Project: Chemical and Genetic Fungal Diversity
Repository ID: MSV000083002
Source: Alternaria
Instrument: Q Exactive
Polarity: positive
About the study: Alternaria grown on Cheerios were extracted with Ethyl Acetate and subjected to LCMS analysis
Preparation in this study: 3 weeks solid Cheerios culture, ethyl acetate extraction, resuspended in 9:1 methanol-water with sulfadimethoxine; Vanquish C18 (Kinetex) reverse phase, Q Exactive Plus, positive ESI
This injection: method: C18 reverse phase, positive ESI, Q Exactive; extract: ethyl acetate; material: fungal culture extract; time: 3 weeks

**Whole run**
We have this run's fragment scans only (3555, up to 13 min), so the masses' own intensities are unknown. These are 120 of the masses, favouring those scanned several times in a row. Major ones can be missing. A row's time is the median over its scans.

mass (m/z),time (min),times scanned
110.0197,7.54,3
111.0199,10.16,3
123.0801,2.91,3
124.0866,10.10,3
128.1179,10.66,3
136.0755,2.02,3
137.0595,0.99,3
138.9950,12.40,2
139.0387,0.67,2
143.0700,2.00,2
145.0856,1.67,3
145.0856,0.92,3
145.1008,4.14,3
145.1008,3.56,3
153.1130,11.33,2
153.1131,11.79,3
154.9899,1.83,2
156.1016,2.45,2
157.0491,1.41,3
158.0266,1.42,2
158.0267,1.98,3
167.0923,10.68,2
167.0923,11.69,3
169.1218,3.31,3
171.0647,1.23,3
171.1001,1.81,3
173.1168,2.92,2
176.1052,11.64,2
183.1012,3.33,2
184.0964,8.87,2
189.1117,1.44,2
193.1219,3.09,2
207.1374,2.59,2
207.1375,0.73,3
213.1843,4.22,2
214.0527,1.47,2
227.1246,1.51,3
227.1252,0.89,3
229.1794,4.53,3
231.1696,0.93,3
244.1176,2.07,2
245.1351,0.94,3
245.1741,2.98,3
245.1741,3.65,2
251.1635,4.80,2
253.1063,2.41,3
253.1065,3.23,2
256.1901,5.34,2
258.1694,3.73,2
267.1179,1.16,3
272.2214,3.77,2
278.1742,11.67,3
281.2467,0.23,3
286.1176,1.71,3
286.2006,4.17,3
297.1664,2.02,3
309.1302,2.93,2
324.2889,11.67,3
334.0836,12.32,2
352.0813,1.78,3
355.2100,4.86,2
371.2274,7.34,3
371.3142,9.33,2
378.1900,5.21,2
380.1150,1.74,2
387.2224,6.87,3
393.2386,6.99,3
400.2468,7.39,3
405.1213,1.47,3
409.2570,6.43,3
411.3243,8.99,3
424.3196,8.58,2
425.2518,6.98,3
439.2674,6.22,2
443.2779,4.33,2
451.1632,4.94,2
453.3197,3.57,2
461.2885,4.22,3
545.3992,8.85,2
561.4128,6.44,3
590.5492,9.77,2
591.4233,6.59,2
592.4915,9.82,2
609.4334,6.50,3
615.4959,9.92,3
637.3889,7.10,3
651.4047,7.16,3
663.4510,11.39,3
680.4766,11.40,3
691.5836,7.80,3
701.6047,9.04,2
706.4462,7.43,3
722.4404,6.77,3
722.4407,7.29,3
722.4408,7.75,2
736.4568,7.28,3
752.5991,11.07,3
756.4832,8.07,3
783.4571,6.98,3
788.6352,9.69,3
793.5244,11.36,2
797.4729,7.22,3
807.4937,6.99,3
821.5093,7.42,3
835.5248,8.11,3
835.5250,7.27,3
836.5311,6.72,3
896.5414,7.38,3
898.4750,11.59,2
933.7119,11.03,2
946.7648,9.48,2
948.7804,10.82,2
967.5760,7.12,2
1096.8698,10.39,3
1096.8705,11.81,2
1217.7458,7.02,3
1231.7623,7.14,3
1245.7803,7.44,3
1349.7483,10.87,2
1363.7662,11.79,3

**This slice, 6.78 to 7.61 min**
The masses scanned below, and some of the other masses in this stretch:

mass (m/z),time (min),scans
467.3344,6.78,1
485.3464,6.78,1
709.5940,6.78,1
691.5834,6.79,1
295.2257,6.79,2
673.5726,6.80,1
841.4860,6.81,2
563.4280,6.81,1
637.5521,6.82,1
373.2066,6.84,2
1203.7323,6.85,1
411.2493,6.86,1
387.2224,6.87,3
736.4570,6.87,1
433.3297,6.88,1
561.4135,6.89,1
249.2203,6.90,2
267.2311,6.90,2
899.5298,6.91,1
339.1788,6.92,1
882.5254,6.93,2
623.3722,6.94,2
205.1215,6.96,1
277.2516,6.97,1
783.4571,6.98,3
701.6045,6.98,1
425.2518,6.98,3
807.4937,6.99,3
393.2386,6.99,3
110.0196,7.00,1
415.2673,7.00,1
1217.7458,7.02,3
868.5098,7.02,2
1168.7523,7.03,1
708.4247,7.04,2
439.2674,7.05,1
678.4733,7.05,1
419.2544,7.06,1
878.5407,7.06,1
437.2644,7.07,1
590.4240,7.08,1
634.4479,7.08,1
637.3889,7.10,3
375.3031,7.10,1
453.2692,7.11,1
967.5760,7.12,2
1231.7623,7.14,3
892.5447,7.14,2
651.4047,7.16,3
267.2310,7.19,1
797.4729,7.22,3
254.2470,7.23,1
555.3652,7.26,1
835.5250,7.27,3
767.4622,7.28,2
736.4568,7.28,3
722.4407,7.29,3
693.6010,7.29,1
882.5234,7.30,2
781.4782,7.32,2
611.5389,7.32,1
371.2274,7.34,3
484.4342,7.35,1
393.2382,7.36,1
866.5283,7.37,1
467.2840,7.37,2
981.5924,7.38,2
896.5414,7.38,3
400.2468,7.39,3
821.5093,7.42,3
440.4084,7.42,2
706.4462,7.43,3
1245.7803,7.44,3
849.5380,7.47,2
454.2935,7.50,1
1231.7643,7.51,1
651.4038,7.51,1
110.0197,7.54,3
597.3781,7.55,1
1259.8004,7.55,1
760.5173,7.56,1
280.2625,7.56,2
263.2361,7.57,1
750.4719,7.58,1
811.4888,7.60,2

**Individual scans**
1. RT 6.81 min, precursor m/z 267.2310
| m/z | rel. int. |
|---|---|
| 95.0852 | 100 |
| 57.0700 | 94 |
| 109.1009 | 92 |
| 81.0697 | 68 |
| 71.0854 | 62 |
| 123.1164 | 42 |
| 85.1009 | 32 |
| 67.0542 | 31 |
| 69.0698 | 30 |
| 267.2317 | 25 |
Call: The ion is C17H31O2+.
Peak formulas, by exact mass: 267.2317: C17H31O2+ precursor; 123.1164: C9H15+; 109.1009: C8H13+; 95.0852: C7H11+; 85.1009: C6H13+; 81.0697: C6H9+; 71.0854: C5H11+; 69.0698: C5H9+; 67.0542: C5H7+; 57.0700: C4H9+

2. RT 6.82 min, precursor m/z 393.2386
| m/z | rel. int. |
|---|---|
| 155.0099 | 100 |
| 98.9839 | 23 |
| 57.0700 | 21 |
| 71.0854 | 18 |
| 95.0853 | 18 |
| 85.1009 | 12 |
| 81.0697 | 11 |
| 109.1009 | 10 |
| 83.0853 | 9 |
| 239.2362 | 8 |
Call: The ion is C19H38O6P+. Likely class: Glycerophospholipids.
Peak formulas, by exact mass: 239.2362: C16H31O+; 155.0099: C3H8O5P+; 109.1009: C8H13+; 98.9839: H4O4P+; 95.0853: C7H11+; 85.1009: C6H13+; 83.0853: C6H11+; 81.0697: C6H9+; 71.0854: C5H11+; 57.0700: C4H9+

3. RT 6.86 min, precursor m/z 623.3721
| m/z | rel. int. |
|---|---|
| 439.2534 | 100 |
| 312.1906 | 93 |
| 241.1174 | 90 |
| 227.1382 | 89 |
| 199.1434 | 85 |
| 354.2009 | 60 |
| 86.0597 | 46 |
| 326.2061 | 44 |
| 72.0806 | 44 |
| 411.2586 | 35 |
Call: Possibly a dimer of the ion at 312.1906. Low-mass fragments fit 86.0597 C4H8NO+, 72.0806 C4H10N+. No formula scored well. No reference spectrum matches.

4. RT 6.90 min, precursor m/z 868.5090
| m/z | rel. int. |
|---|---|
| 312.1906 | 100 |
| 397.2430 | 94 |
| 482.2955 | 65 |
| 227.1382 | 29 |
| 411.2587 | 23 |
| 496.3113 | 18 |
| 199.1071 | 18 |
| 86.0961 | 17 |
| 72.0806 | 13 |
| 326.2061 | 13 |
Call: Low-mass fragments fit 86.0961 C5H12N+, 72.0806 C4H10N+. No formula scored well. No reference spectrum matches.

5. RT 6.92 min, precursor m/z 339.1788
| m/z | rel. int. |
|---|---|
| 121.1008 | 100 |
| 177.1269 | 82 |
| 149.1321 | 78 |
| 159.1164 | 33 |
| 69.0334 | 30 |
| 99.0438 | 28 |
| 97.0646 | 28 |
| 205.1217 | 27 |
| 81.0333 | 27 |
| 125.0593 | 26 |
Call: Ion formula probably C18H27O6+.
Peak formulas, by exact mass: 205.1217: C13H17O2+; 177.1269: C12H17O+; 159.1164: C12H15+; 149.1321: C11H17+; 125.0593: C7H9O2+; 99.0438: C5H7O2+; 97.0646: C6H9O+; 81.0333: C5H5O+; 69.0334: C4H5O+

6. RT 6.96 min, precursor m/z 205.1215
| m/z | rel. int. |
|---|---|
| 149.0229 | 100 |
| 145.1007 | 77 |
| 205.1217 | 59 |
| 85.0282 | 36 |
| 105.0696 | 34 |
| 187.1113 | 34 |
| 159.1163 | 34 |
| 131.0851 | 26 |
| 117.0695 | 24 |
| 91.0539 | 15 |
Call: The ion is C13H17O2+.
Peak formulas, by exact mass: 205.1217: C13H17O2+ precursor; 187.1113: C13H15O+ (H2O lost); 159.1163: C12H15+ (CH2O2 lost); 145.1007: C11H13+ (C2H4O2 lost); 131.0851: C10H11+ (C3H6O2 lost); 117.0695: C9H9+ (C4H8O2 lost); 105.0696: C8H9+; 91.0539: C7H7+; 85.0282: C4H5O2+

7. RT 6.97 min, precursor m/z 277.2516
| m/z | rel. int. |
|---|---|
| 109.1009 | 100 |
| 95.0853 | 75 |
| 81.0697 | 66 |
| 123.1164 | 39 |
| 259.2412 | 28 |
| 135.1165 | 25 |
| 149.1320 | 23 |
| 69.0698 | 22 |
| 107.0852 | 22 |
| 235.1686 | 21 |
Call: The ion is C19H33O+.
Peak formulas, by exact mass: 259.2412: C19H31+ (H2O lost); 149.1320: C11H17+; 135.1165: C10H15+; 123.1164: C9H15+; 109.1009: C8H13+; 107.0852: C8H11+; 95.0853: C7H11+; 81.0697: C6H9+; 69.0698: C5H9+

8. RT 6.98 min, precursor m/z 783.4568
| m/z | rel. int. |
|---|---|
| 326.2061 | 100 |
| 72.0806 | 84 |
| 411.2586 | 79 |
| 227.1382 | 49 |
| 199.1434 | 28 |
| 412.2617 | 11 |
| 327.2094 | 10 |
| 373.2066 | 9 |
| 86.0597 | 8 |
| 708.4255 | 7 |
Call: Low-mass fragments fit 86.0597 C4H8NO+, 72.0806 C4H10N+. No formula scored well. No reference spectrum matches.

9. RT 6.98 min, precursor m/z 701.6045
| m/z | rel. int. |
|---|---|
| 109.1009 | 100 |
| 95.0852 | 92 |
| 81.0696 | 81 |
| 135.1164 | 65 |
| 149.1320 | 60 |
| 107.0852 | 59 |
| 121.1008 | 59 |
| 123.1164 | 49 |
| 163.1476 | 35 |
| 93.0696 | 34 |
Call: Ranked ion formulas (unconfirmed): C45H81O5+, score 0.80. Top candidate: [M+H]+ of C45H80O5. If C45H81O5+: assigned product ions: 163.1476 C12H19+, 149.1320 C11H17+, 135.1164 C10H15+, 123.1164 C9H15+, 109.1009 C8H13+, 107.0852 C8H11+, 95.0852 C7H11+, 93.0696 C7H9+, 81.0696 C6H9+. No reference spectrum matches. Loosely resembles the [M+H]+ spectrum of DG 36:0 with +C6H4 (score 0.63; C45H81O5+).

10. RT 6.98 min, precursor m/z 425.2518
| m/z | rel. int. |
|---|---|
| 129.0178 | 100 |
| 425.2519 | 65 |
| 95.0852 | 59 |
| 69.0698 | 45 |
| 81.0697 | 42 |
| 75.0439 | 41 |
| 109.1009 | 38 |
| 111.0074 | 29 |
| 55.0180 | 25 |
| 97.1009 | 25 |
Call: Ion formula probably C23H37O7+.
Peak formulas, by exact mass: 425.2519: C23H37O7+ precursor; 129.0178: C5H5O4+; 111.0074: C5H3O3+; 109.1009: C8H13+; 97.1009: C7H13+; 95.0852: C7H11+; 81.0697: C6H9+; 75.0439: C3H7O2+; 69.0698: C5H9+; 55.0180: C3H3O+

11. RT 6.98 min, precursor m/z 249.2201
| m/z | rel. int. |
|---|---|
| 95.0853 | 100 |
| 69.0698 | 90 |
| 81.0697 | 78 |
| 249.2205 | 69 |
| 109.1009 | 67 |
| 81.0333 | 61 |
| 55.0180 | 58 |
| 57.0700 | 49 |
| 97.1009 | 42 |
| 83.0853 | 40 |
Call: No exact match. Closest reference: FA 18:1 ([M+H-H2O]+ 265.2526), shifted by -16.0313 (-CH4). Ion formula C17H29O+. The formula is firmer than the structure.
Peak formulas, by exact mass: 249.2205: C17H29O+ precursor; 109.1009: C8H13+; 97.1009: C7H13+; 95.0853: C7H11+; 83.0853: C6H11+; 81.0697: C6H9+; 81.0333: C5H5O+; 69.0698: C5H9+; 57.0700: C4H9+; 55.0180: C3H3O+

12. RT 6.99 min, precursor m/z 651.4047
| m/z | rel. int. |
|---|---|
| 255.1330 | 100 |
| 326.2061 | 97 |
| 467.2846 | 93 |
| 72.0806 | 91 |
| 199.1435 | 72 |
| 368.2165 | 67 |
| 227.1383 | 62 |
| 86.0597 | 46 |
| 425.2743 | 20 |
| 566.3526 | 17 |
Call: Ion formula probably C32H55N6O8+.
Peak formulas, by exact mass: 566.3526: C28H48N5O7+ (C4H7NO lost); 467.2846: C23H39N4O6+; 425.2743: C21H37N4O5+; 368.2165: C18H30N3O5+; 326.2061: C16H28N3O4+; 255.1330: C12H19N2O4+; 227.1383: C11H19N2O3+; 199.1435: C10H19N2O2+; 86.0597: C4H8NO+; 72.0806: C4H10N+

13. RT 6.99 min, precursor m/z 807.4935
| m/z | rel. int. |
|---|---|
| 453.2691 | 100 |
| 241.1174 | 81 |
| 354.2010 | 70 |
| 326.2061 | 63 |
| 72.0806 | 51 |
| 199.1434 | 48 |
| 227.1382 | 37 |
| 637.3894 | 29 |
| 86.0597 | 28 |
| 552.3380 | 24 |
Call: Low-mass fragments fit 86.0597 C4H8NO+, 72.0806 C4H10N+. No formula scored well. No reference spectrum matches.

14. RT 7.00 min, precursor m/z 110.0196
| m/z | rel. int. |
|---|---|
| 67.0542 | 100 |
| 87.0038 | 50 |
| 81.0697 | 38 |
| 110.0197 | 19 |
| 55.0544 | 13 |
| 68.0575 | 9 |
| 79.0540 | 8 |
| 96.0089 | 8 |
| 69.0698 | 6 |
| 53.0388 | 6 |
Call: No formula scored well. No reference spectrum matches.

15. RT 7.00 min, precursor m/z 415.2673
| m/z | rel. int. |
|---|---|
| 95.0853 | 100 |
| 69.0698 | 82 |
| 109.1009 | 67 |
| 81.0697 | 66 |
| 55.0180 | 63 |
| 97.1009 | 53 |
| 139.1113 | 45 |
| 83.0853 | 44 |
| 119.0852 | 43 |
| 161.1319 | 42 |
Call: The ion is C22H39O7+.
Peak formulas, by exact mass: 161.1319: C12H17+; 139.1113: C9H15O+; 119.0852: C9H11+; 109.1009: C8H13+; 97.1009: C7H13+; 95.0853: C7H11+; 83.0853: C6H11+; 81.0697: C6H9+; 69.0698: C5H9+; 55.0180: C3H3O+

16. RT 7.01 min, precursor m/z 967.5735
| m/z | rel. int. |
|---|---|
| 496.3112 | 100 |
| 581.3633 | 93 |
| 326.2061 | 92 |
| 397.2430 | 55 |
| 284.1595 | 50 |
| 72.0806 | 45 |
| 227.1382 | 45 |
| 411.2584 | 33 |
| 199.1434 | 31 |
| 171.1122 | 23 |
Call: Low-mass fragments fit 171.1122 C8H15N2O2+, 72.0806 C4H10N+. No formula scored well. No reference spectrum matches.

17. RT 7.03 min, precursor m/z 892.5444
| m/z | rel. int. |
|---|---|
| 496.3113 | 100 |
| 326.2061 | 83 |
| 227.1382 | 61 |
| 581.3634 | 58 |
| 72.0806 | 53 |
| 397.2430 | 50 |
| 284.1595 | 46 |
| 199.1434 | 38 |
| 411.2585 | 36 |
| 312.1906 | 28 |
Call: Low-mass fragments fit 72.0806 C4H10N+. No formula scored well. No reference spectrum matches.

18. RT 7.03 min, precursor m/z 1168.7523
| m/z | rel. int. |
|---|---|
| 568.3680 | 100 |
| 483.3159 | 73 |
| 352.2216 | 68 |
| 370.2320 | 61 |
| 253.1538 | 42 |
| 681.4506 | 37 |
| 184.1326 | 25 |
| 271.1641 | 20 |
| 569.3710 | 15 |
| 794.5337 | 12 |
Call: No formula scored well. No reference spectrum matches.

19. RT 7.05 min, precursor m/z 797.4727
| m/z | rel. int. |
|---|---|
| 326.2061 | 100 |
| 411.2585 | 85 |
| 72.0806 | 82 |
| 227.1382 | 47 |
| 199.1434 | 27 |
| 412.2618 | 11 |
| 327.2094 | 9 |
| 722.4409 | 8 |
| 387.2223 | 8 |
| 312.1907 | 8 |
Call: Low-mass fragments fit 72.0806 C4H10N+. No formula scored well. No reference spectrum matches.

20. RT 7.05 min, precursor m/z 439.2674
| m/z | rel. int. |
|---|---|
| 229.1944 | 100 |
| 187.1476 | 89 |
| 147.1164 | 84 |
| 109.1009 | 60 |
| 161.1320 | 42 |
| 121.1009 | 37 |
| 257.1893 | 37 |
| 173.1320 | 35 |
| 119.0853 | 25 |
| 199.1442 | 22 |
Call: Likely formula C24H38O7 ([M+H]+, ion C24H39O7+).
Peak formulas, by exact mass: 257.1893: C18H25O+; 229.1944: C17H25+; 187.1476: C14H19+; 173.1320: C13H17+; 161.1320: C12H17+; 147.1164: C11H15+; 119.0853: C9H11+; 109.1009: C8H13+

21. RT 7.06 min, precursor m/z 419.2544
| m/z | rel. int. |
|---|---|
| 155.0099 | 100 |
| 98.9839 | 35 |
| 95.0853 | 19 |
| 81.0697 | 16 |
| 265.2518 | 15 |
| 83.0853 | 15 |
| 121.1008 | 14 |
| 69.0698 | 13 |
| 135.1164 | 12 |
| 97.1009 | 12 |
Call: [M+H]+ of C21H39O6P; a weak lead is CPA(18:1(9Z)/0:0), CCCCCCCCC=CCCCCCCCC(=O)OCC1COP(=O)(O)O1 or something close to it.
Peak formulas, by exact mass: 265.2518: C18H33O+; 155.0099: C3H8O5P+; 135.1164: C10H15+; 98.9839: H4O4P+; 97.1009: C7H13+; 95.0853: C7H11+; 83.0853: C6H11+; 81.0697: C6H9+; 69.0698: C5H9+

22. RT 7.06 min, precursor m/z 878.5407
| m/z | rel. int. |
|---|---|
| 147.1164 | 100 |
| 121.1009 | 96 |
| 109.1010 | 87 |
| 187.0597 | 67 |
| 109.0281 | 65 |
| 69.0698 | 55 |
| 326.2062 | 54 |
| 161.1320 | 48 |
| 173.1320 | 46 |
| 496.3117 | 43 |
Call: Low-mass fragments fit 173.1320 C13H17+, 161.1320 C12H17+, 147.1164 C11H15+, 109.1010 C8H13+, 109.0281 C6H5O2+, 69.0698 C5H9+. No formula scored well. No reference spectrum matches.

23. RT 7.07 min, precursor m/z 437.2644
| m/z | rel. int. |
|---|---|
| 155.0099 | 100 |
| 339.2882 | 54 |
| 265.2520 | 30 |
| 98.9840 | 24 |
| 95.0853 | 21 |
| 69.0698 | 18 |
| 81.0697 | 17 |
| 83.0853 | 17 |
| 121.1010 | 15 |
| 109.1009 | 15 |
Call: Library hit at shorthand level: LPA 18:1 | C21H41O7P | [M+H]+. Double-bond position and branching are not determined.
Peak formulas, by exact mass: 339.2882: C21H39O3+ (H3PO4 lost); 265.2520: C18H33O+; 155.0099: C3H8O5P+; 109.1009: C8H13+; 98.9840: H4O4P+; 95.0853: C7H11+; 83.0853: C6H11+; 81.0697: C6H9+

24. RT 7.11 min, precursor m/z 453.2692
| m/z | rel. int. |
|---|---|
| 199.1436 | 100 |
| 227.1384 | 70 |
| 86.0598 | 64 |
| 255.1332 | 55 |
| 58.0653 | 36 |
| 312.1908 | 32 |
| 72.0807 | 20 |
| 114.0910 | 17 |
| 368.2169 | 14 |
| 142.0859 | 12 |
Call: The ion is C22H37N4O6+.
Peak formulas, by exact mass: 368.2169: C18H30N3O5+ (C4H7NO lost); 312.1908: C15H26N3O4+; 255.1332: C12H19N2O4+; 227.1384: C11H19N2O3+; 199.1436: C10H19N2O2+; 142.0859: C7H12NO2+; 114.0910: C6H12NO+; 86.0598: C4H8NO+; 72.0807: C4H10N+; 58.0653: C3H8N+

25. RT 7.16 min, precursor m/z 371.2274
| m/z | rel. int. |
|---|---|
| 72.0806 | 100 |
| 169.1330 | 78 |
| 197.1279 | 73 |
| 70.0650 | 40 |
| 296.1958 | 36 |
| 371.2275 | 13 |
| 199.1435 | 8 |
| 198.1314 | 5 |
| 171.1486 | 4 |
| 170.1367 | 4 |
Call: Likely formula C17H30N4O5 ([M+H]+, ion C17H31N4O5+). Likely class: Polypeptides.
Peak formulas, by exact mass: 371.2275: C17H31N4O5+ precursor; 296.1958: C15H26N3O3+ (C2H5NO2 lost); 199.1435: C10H19N2O2+; 197.1279: C10H17N2O2+; 171.1486: C9H19N2O+; 169.1330: C9H17N2O+; 72.0806: C4H10N+; 70.0650: C4H8N+
Ranked candidates for C17H30N4O5 [M+H]+: CC(C)C(NC(=O)C1CCCN1)C(=O)NC(C(=O)NCC(=O)O)C(C)C (in silico), p=22%; other, p=78%

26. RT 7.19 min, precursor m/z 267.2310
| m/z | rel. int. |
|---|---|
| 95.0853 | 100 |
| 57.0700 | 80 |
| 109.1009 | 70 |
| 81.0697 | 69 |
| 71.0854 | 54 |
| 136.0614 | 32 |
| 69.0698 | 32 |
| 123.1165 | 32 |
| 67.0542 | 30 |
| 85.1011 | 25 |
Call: The ion is C17H31O2+.
Peak formulas, by exact mass: 123.1165: C9H15+; 109.1009: C8H13+; 95.0853: C7H11+; 85.1011: C6H13+; 81.0697: C6H9+; 71.0854: C5H11+; 69.0698: C5H9+; 67.0542: C5H7+; 57.0700: C4H9+

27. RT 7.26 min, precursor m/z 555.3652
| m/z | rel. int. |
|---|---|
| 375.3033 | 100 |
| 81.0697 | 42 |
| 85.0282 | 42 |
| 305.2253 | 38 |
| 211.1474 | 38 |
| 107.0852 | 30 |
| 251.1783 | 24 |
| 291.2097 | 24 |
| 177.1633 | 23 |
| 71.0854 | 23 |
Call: Ion formula probably C34H51O6+.
Peak formulas, by exact mass: 375.3033: C28H39+; 305.2253: C23H29+; 291.2097: C22H27+; 251.1783: C19H23+; 211.1474: C16H19+; 177.1633: C13H21+; 107.0852: C8H11+; 85.0282: C4H5O2+; 81.0697: C6H9+; 71.0854: C5H11+

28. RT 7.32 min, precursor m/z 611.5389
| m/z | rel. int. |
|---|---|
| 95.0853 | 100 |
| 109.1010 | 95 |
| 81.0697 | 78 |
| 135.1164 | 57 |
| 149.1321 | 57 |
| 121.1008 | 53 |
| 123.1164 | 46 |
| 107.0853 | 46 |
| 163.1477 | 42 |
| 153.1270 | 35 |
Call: C41H71O3+ fits the precursor's mass; [M+H]+ of C41H70O3. Structure not assigned.
Peak formulas, by exact mass: 163.1477: C12H19+; 153.1270: C10H17O+; 149.1321: C11H17+; 135.1164: C10H15+; 123.1164: C9H15+; 109.1010: C8H13+; 107.0853: C8H11+; 95.0853: C7H11+; 81.0697: C6H9+

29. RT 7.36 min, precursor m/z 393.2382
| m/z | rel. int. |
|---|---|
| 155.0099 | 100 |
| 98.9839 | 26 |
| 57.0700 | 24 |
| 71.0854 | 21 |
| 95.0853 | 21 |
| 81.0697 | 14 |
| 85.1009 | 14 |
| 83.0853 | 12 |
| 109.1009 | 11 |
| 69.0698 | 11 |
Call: The ion is C19H38O6P+. Likely class: Glycerophospholipids.
Peak formulas, by exact mass: 155.0099: C3H8O5P+; 109.1009: C8H13+; 98.9839: H4O4P+; 95.0853: C7H11+; 85.1009: C6H13+; 83.0853: C6H11+; 81.0697: C6H9+; 71.0854: C5H11+; 69.0698: C5H9+; 57.0700: C4H9+

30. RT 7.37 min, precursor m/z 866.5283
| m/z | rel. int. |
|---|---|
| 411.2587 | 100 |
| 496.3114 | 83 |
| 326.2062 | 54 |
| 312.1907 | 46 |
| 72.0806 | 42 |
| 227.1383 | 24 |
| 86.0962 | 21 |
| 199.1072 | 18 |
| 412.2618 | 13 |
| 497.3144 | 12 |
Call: Low-mass fragments fit 86.0962 C5H12N+, 72.0806 C4H10N+. No formula scored well. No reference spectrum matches.

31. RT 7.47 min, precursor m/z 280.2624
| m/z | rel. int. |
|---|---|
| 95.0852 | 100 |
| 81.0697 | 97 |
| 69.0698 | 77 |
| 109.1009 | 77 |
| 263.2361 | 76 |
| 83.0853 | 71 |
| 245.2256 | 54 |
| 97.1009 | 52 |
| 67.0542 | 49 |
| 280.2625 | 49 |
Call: Tentatively the lipid FA 18:2 amide (C18H33NO, [M+H]+).
Peak formulas, by exact mass: 280.2625: C18H34NO+ precursor; 263.2361: C18H31O+ (NH3 lost); 245.2256: C18H29+ (H2O + NH3 lost); 109.1009: C8H13+; 97.1009: C7H13+; 95.0852: C7H11+; 83.0853: C6H11+; 81.0697: C6H9+; 69.0698: C5H9+; 67.0542: C5H7+

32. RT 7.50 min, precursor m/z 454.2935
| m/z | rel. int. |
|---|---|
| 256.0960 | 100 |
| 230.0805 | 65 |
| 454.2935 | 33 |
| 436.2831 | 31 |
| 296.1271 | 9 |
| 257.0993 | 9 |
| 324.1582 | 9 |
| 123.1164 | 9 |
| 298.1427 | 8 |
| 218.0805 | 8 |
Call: The ion is C28H40NO4+. Likely class: Prenol lipids.
Peak formulas, by exact mass: 454.2935: C28H40NO4+ precursor; 436.2831: C28H38NO3+ (H2O lost); 324.1582: C20H22NO3+; 298.1427: C18H20NO3+; 296.1271: C18H18NO3+; 256.0960: C15H14NO3+; 230.0805: C13H12NO3+; 218.0805: C12H12NO3+; 123.1164: C9H15+

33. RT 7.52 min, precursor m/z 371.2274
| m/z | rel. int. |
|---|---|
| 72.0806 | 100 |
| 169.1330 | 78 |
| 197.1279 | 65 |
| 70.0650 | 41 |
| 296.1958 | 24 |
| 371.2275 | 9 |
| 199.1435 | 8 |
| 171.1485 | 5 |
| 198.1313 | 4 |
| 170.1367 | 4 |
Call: Likely formula C17H30N4O5 ([M+H]+, ion C17H31N4O5+).
Peak formulas, by exact mass: 371.2275: C17H31N4O5+ precursor; 296.1958: C15H26N3O3+ (C2H5NO2 lost); 199.1435: C10H19N2O2+; 197.1279: C10H17N2O2+; 171.1485: C9H19N2O+; 169.1330: C9H17N2O+; 72.0806: C4H10N+; 70.0650: C4H8N+
Ranked candidates for C17H30N4O5 [M+H]+: CC(C)C(NC(=O)C1CCCN1)C(=O)NC(C(=O)NCC(=O)O)C(C)C (in silico), p=22%; other, p=78%

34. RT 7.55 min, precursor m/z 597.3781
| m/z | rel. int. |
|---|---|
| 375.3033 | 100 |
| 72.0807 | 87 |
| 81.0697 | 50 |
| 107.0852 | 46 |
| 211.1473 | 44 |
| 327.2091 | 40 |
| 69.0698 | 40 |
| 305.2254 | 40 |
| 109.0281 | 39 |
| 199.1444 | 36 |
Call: Ion formula probably C36H53O7+.
Peak formulas, by exact mass: 375.3033: C28H39+; 327.2091: C25H27+; 305.2254: C23H29+; 211.1473: C16H19+; 109.0281: C6H5O2+; 107.0852: C8H11+; 81.0697: C6H9+; 69.0698: C5H9+

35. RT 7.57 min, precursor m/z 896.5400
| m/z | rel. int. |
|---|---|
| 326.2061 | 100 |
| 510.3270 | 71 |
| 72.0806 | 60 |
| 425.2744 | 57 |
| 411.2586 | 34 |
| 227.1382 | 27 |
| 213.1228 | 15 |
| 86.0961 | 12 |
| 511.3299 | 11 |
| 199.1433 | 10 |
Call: Low-mass fragments fit 86.0961 C5H12N+, 72.0806 C4H10N+. No formula scored well. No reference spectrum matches.

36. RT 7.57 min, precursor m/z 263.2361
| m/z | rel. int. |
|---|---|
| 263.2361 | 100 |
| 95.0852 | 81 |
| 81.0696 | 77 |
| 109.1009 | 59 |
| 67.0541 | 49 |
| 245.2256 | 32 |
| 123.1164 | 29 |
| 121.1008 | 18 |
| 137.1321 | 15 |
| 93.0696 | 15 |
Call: Appears at about the same time as scan 31, and together they fit one molecule, C18H33NO, as [M+H]+ there and [M+H-NH3]+ here. So this ion is probably C18H31O+.
Peak formulas, by exact mass: 263.2361: C18H31O+ precursor; 245.2256: C18H29+ (H2O lost); 137.1321: C10H17+; 123.1164: C9H15+; 109.1009: C8H13+; 95.0852: C7H11+; 93.0696: C7H9+; 81.0696: C6H9+; 67.0541: C5H7+

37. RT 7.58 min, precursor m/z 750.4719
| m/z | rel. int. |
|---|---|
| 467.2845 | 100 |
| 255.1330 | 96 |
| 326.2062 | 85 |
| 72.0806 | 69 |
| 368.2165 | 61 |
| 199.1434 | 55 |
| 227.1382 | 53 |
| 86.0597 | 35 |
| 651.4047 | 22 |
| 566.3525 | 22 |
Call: Low-mass fragments fit 86.0597 C4H8NO+, 72.0806 C4H10N+. No formula scored well. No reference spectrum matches.

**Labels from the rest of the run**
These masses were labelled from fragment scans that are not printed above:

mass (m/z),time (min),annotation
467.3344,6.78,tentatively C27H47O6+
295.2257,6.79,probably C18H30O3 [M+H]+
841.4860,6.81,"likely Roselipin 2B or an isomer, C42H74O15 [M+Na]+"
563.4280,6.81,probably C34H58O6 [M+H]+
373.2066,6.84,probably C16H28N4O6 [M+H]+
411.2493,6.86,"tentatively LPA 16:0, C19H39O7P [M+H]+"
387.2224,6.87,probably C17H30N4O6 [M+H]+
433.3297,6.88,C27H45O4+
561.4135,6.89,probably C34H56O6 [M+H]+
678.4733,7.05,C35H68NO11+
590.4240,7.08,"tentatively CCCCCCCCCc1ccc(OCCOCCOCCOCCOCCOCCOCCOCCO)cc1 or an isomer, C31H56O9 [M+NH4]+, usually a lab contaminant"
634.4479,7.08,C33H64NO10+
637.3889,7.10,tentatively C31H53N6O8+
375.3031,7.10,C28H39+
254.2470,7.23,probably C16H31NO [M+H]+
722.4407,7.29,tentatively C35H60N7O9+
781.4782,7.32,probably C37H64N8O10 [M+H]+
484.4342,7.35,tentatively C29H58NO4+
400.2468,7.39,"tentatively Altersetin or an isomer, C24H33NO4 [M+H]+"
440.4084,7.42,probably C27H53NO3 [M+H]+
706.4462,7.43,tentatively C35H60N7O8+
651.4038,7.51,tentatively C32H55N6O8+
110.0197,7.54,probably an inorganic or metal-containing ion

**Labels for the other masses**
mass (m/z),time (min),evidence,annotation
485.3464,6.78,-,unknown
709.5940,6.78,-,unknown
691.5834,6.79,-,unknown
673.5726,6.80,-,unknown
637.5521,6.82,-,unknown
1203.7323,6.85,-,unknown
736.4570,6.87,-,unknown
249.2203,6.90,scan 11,C17H29O+
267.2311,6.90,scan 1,C17H31O2+
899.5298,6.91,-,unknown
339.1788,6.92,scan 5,tentatively C18H27O6+
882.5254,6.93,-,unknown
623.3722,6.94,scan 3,unknown
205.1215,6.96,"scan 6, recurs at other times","C13H17O2+ (perhaps background, or a peak's tail)"
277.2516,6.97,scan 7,C19H33O+
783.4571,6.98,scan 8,unknown
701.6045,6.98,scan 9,unknown
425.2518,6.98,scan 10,tentatively C23H37O7+
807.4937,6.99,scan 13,unknown
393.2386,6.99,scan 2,C19H38O6P+
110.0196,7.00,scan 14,unknown
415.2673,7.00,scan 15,C22H39O7+
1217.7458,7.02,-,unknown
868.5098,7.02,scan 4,unknown
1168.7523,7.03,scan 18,unknown
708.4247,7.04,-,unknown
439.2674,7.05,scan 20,probably C24H38O7 [M+H]+
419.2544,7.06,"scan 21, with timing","tentatively CPA(18:1(9Z)/0:0) or an isomer, C21H39O6P [M+H]+, though it may just be [M+H-H2O]+ of the molecule that gives 437.2644 (putatively LPA 18:1)"
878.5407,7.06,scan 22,unknown
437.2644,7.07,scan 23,"putatively LPA 18:1, C21H41O7P [M+H]+"
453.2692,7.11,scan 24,C22H37N4O6+
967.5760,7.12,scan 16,unknown
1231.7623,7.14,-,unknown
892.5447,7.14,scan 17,unknown
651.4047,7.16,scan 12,tentatively C32H55N6O8+
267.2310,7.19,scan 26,C17H31O2+
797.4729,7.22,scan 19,unknown
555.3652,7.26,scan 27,tentatively C34H51O6+
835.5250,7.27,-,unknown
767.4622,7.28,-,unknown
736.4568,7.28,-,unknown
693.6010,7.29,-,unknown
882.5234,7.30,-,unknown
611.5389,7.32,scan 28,probably C41H70O3 [M+H]+
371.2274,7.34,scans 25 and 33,probably C17H30N4O5 [M+H]+
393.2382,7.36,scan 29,C19H38O6P+
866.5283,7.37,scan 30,unknown
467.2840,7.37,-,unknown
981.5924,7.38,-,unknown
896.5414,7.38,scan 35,unknown
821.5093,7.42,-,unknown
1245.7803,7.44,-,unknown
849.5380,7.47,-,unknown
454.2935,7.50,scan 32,C28H40NO4+
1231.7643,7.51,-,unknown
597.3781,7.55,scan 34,tentatively C36H53O7+
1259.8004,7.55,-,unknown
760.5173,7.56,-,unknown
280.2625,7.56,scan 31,"tentatively FA 18:2 amide, C18H33NO [M+H]+"
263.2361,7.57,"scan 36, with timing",probably [M+H-NH3]+ of the molecule that gives 280.2625 (tentatively FA 18:2 amide)
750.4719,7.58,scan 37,unknown
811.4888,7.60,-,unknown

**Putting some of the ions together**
- At 7.56 min, 2 masses probably come from one molecule, tentatively FA 18:2 amide (C18H33NO): 280.2625 [M+H]+ and 263.2361 [M+H-NH3]+.